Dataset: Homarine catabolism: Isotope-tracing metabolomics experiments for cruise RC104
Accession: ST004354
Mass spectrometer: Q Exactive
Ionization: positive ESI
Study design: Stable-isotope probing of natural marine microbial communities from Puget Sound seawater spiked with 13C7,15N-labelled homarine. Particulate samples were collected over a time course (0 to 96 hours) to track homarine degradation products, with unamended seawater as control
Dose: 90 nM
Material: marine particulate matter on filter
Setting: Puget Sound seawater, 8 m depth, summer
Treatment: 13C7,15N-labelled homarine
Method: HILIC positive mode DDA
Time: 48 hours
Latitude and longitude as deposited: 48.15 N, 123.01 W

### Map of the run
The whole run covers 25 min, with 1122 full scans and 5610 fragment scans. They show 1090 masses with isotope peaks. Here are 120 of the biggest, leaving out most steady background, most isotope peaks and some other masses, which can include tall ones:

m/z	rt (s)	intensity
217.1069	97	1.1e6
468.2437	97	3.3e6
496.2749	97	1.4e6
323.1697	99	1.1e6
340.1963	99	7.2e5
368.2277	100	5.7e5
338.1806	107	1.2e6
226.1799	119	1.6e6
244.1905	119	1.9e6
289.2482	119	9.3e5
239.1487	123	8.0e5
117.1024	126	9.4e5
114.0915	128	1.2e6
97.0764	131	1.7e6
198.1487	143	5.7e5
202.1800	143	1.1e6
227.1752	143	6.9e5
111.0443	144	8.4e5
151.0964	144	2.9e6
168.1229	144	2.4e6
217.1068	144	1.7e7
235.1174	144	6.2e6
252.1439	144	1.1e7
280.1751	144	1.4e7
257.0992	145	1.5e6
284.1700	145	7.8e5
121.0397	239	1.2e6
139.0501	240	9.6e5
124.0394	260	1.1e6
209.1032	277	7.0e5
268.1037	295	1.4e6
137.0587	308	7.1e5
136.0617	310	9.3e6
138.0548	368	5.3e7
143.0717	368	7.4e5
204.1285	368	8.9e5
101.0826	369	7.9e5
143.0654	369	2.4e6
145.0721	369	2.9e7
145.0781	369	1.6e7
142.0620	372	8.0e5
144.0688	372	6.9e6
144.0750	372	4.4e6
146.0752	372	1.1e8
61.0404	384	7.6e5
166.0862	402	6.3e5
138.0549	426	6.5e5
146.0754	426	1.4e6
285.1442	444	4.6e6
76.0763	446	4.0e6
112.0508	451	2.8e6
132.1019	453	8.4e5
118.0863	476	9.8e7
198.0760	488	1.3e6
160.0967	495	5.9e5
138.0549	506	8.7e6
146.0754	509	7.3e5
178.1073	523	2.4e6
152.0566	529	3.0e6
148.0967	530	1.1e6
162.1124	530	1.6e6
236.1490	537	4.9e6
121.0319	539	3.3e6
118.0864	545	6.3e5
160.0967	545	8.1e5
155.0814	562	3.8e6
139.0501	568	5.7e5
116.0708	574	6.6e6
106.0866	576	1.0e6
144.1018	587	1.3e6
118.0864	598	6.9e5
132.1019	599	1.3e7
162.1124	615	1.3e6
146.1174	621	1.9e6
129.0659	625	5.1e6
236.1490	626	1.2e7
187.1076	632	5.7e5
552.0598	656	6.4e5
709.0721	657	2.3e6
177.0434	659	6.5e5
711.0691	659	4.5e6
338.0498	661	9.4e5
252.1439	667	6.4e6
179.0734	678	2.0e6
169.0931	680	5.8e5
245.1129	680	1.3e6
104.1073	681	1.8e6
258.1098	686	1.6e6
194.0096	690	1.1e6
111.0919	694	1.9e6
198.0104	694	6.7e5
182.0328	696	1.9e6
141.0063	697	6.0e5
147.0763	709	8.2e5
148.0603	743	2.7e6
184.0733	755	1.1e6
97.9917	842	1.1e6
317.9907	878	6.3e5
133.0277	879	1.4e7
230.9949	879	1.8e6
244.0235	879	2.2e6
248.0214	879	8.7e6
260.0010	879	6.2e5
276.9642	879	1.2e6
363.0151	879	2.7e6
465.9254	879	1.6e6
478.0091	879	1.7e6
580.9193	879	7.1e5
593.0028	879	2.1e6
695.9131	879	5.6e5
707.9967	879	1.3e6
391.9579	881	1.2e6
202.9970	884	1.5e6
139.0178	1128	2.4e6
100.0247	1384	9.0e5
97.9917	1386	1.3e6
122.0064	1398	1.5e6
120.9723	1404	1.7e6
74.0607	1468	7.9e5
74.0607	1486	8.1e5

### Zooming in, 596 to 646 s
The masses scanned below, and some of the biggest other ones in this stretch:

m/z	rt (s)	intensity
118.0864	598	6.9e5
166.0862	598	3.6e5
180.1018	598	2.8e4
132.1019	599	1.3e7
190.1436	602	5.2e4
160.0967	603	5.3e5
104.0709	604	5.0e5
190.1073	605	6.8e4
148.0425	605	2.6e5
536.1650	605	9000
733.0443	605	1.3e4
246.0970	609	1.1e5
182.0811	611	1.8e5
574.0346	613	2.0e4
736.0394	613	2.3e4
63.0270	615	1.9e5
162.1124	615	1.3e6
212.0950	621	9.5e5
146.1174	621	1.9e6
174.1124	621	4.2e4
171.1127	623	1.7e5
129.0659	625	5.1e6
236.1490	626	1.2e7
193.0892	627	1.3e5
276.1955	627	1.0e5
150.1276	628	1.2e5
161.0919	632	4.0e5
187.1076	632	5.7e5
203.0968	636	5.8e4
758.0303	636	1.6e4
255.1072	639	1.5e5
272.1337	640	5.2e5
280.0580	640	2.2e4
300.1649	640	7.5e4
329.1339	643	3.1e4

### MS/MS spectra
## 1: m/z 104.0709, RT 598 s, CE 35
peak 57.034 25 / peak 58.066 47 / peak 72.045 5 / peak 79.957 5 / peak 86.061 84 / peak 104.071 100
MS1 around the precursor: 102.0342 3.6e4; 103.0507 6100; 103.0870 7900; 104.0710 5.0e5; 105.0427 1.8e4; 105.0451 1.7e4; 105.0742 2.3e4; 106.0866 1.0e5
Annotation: Mass differences fit H2O to 86.061, CH2O2 to 58.066. Likely 3-aminoisobutanoic acid, CC(CN)C(=O)O (C4H9NO2, [M+H]+).
Candidates for C4H9NO2 [M+H]+, with the chance of each: 80% 3-aminoisobutanoic acid, CC(CN)C(=O)O | 20% none of these

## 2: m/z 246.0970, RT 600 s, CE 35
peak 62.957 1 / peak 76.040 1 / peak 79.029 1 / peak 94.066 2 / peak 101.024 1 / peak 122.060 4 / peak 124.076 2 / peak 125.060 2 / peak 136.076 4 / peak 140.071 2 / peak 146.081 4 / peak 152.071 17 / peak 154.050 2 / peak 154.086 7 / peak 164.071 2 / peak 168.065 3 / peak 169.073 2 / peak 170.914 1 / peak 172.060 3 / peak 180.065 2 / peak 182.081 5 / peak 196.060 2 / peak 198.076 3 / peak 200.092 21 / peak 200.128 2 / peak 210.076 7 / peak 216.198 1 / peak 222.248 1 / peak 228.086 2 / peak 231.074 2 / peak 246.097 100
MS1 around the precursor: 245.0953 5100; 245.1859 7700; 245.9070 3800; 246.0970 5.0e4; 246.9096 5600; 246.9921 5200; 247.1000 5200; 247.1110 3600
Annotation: Mass differences fit H2O to 228.086, 2 H2O to 210.076, CH2O2 to 200.092, CH2O2 + H2O to 182.081. [M+H]+ of C10H15NO6; best candidate, uncertain: Mycosporine glycine, COC1=C(NCC(=O)O)CC(O)(CO)CC1=O.
Candidates for C10H15NO6 [M+H]+, with the chance of each: 52% Mycosporine glycine, COC1=C(NCC(=O)O)CC(O)(CO)CC1=O | 48% none of these

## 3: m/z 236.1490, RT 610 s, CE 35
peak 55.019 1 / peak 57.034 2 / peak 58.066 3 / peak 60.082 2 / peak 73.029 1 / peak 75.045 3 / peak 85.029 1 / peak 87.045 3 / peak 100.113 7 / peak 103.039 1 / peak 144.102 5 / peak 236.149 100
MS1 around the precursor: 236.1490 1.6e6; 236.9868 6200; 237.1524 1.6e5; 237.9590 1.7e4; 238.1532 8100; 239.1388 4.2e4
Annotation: Composition C10H22NO5+; not identified further.

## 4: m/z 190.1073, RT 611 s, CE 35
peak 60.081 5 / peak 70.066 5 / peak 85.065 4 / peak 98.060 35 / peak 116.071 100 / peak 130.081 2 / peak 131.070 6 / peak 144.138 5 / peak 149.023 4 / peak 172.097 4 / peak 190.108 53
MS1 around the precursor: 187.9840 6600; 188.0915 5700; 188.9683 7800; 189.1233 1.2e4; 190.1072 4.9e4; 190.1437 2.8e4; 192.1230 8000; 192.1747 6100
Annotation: Composition C8H16NO4+; not identified further. Likely class: Carboxylic acids and derivatives.

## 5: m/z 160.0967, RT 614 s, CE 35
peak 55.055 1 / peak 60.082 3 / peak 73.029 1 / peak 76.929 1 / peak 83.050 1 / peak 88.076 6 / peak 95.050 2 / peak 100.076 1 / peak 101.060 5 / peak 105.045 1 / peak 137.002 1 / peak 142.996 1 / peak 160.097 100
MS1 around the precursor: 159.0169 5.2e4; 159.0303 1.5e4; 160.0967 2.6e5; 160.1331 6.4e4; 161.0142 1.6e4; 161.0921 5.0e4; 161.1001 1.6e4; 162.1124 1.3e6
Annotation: Composition C7H14NO3+; not identified further.
Candidates for C7H13NO3 [M+H]+, with the chance of each: 18% C2:0 N-Acyl 5-aminovaleric acid, CC(=O)NCCCCC(=O)O | 82% none of these

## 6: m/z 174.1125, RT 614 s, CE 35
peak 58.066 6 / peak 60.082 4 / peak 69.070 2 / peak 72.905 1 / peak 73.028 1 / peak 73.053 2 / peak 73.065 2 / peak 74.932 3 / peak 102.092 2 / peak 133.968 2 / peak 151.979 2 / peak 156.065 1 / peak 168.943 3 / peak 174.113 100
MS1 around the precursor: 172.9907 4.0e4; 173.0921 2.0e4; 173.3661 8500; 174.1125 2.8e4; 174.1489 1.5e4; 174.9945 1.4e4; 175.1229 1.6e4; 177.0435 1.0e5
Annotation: Composition C8H16NO3+; not identified further.

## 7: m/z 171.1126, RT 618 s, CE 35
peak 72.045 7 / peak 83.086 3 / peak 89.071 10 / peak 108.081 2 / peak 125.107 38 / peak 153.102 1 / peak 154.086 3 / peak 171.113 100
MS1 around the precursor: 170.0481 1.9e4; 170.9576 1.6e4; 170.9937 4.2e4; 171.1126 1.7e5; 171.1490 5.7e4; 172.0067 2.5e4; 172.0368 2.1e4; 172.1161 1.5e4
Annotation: Ion C8H15N2O2+, likely [M+H]+ of C8H14N2O2; structure open. Likely class: Carboxylic acids and derivatives.

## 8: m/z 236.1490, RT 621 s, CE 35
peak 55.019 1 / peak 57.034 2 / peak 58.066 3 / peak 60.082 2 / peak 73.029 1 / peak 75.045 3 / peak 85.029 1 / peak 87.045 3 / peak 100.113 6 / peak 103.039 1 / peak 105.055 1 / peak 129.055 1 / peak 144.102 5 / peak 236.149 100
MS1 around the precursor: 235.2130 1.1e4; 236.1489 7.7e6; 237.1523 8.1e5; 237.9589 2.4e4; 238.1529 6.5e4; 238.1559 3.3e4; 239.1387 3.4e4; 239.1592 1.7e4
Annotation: Composition C10H22NO5+; not identified further.

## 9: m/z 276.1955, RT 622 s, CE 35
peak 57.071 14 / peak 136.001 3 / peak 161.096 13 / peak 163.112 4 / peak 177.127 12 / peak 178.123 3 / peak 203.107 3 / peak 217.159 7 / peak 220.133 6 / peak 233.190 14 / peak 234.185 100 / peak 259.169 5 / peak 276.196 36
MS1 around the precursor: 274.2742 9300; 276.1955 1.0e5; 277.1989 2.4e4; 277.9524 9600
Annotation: Composition C17H26NO2+; not identified further.
Candidates for C17H25NO2 [M+H]+, with the chance of each: 10% CC(C)(C)c1cc(C2CC(=O)N2)cc(C(C)(C)C)c1O (in silico) | 3% 3-(3,5-ditert-butyl-2-hydroxyphenyl)prop-2-enamide, CC(C)(C)c1cc(C=CC(N)=O)c(O)c(C(C)(C)C)c1 | 87% none of these

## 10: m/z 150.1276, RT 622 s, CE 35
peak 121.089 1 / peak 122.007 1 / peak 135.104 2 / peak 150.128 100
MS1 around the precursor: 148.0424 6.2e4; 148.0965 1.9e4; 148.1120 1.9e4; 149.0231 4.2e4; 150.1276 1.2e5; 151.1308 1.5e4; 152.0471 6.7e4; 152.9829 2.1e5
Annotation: Composition C10H16N+; not identified further.

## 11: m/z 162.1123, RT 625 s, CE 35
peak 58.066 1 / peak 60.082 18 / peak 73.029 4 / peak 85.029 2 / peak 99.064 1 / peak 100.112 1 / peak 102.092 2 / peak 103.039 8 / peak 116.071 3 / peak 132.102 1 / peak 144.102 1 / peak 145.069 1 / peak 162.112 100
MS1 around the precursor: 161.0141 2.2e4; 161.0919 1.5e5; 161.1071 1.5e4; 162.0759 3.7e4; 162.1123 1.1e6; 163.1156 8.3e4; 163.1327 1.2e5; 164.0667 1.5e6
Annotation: Composition C7H16NO3+; not identified further.

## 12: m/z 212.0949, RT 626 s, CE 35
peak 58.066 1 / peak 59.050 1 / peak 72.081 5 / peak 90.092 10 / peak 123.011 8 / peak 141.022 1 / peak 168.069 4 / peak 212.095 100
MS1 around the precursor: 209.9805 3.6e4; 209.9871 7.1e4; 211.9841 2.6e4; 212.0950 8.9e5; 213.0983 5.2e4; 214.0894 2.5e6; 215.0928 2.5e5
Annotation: Composition C7H18NO4S+; not identified further.

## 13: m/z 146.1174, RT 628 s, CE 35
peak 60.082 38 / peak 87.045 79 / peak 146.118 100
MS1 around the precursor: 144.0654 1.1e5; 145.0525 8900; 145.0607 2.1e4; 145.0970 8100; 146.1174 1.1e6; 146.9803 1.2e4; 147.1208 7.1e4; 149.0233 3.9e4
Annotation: Composition C7H16NO2+; not identified further.
Candidates for C7H16NO2 [M]+, with the chance of each: 41% Deoxycarnitine, C[N+](C)(C)CCCC(=O)O | 32% Acetylcholine, CC(=O)OCC[N+](C)(C)C | 27% none of these

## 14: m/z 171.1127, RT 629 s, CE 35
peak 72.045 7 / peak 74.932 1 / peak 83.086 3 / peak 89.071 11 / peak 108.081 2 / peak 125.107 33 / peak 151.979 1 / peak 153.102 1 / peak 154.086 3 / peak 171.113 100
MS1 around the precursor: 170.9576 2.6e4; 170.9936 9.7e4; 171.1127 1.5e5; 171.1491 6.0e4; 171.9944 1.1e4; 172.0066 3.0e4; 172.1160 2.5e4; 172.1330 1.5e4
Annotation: Composition C8H15N2O2+; not identified further.

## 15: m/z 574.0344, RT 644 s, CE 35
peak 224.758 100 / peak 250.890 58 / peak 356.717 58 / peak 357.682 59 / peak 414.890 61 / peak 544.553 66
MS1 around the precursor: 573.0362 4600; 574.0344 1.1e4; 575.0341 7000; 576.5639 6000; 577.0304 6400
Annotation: Likely inorganic or metal-containing ion.

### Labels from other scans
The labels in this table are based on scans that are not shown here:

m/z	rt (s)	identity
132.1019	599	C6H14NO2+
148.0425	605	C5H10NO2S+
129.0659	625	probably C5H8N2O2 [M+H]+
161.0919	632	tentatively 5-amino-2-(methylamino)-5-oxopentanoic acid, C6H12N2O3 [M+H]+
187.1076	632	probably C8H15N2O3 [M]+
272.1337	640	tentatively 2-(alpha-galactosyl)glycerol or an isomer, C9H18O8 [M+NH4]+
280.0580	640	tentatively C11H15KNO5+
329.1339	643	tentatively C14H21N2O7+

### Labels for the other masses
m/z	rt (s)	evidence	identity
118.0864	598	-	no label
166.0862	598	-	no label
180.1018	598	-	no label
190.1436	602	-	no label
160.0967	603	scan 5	C7H14NO3+
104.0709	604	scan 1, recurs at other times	likely 3-aminoisobutanoic acid, C4H9NO2 [M+H]+ (perhaps background, or a peak's tail)
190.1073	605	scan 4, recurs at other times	C8H16NO4+ (perhaps background, or a peak's tail)
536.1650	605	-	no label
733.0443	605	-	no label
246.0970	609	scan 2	tentatively Mycosporine glycine, C10H15NO6 [M+H]+
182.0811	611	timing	probably an in-source fragment of the molecule that gives 246.0970 (tentatively Mycosporine glycine)
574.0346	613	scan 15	probably an inorganic or metal-containing ion
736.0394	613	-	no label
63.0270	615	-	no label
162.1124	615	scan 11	C7H16NO3+
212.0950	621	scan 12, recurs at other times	C7H18NO4S+ (perhaps background, or a peak's tail)
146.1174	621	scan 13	C7H16NO2+
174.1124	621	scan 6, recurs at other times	C8H16NO3+ (perhaps background, or a peak's tail)
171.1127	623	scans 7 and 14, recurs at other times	probably C8H14N2O2 [M+H]+ (perhaps background, or a peak's tail)
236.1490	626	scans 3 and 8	C10H22NO5+
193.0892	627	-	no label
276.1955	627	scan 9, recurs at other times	C17H26NO2+ (perhaps background, or a peak's tail)
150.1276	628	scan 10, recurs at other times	C10H16N+ (perhaps background, or a peak's tail)
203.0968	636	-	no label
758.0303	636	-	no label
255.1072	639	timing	probably [M+H]+ of the molecule that gives 272.1337 (tentatively 2-(alpha-galactosyl)glycerol or an isomer)
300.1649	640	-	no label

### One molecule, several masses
- At 609 s, 2 masses probably come from one molecule, tentatively Mycosporine glycine (C10H15NO6): 246.0970 [M+H]+ and 182.0811 fragment.
- At 640 s, 2 masses probably come from one molecule, tentatively 2-(alpha-galactosyl)glycerol or an isomer (C9H18O8): 272.1337 [M+NH4]+ and 255.1072 [M+H]+.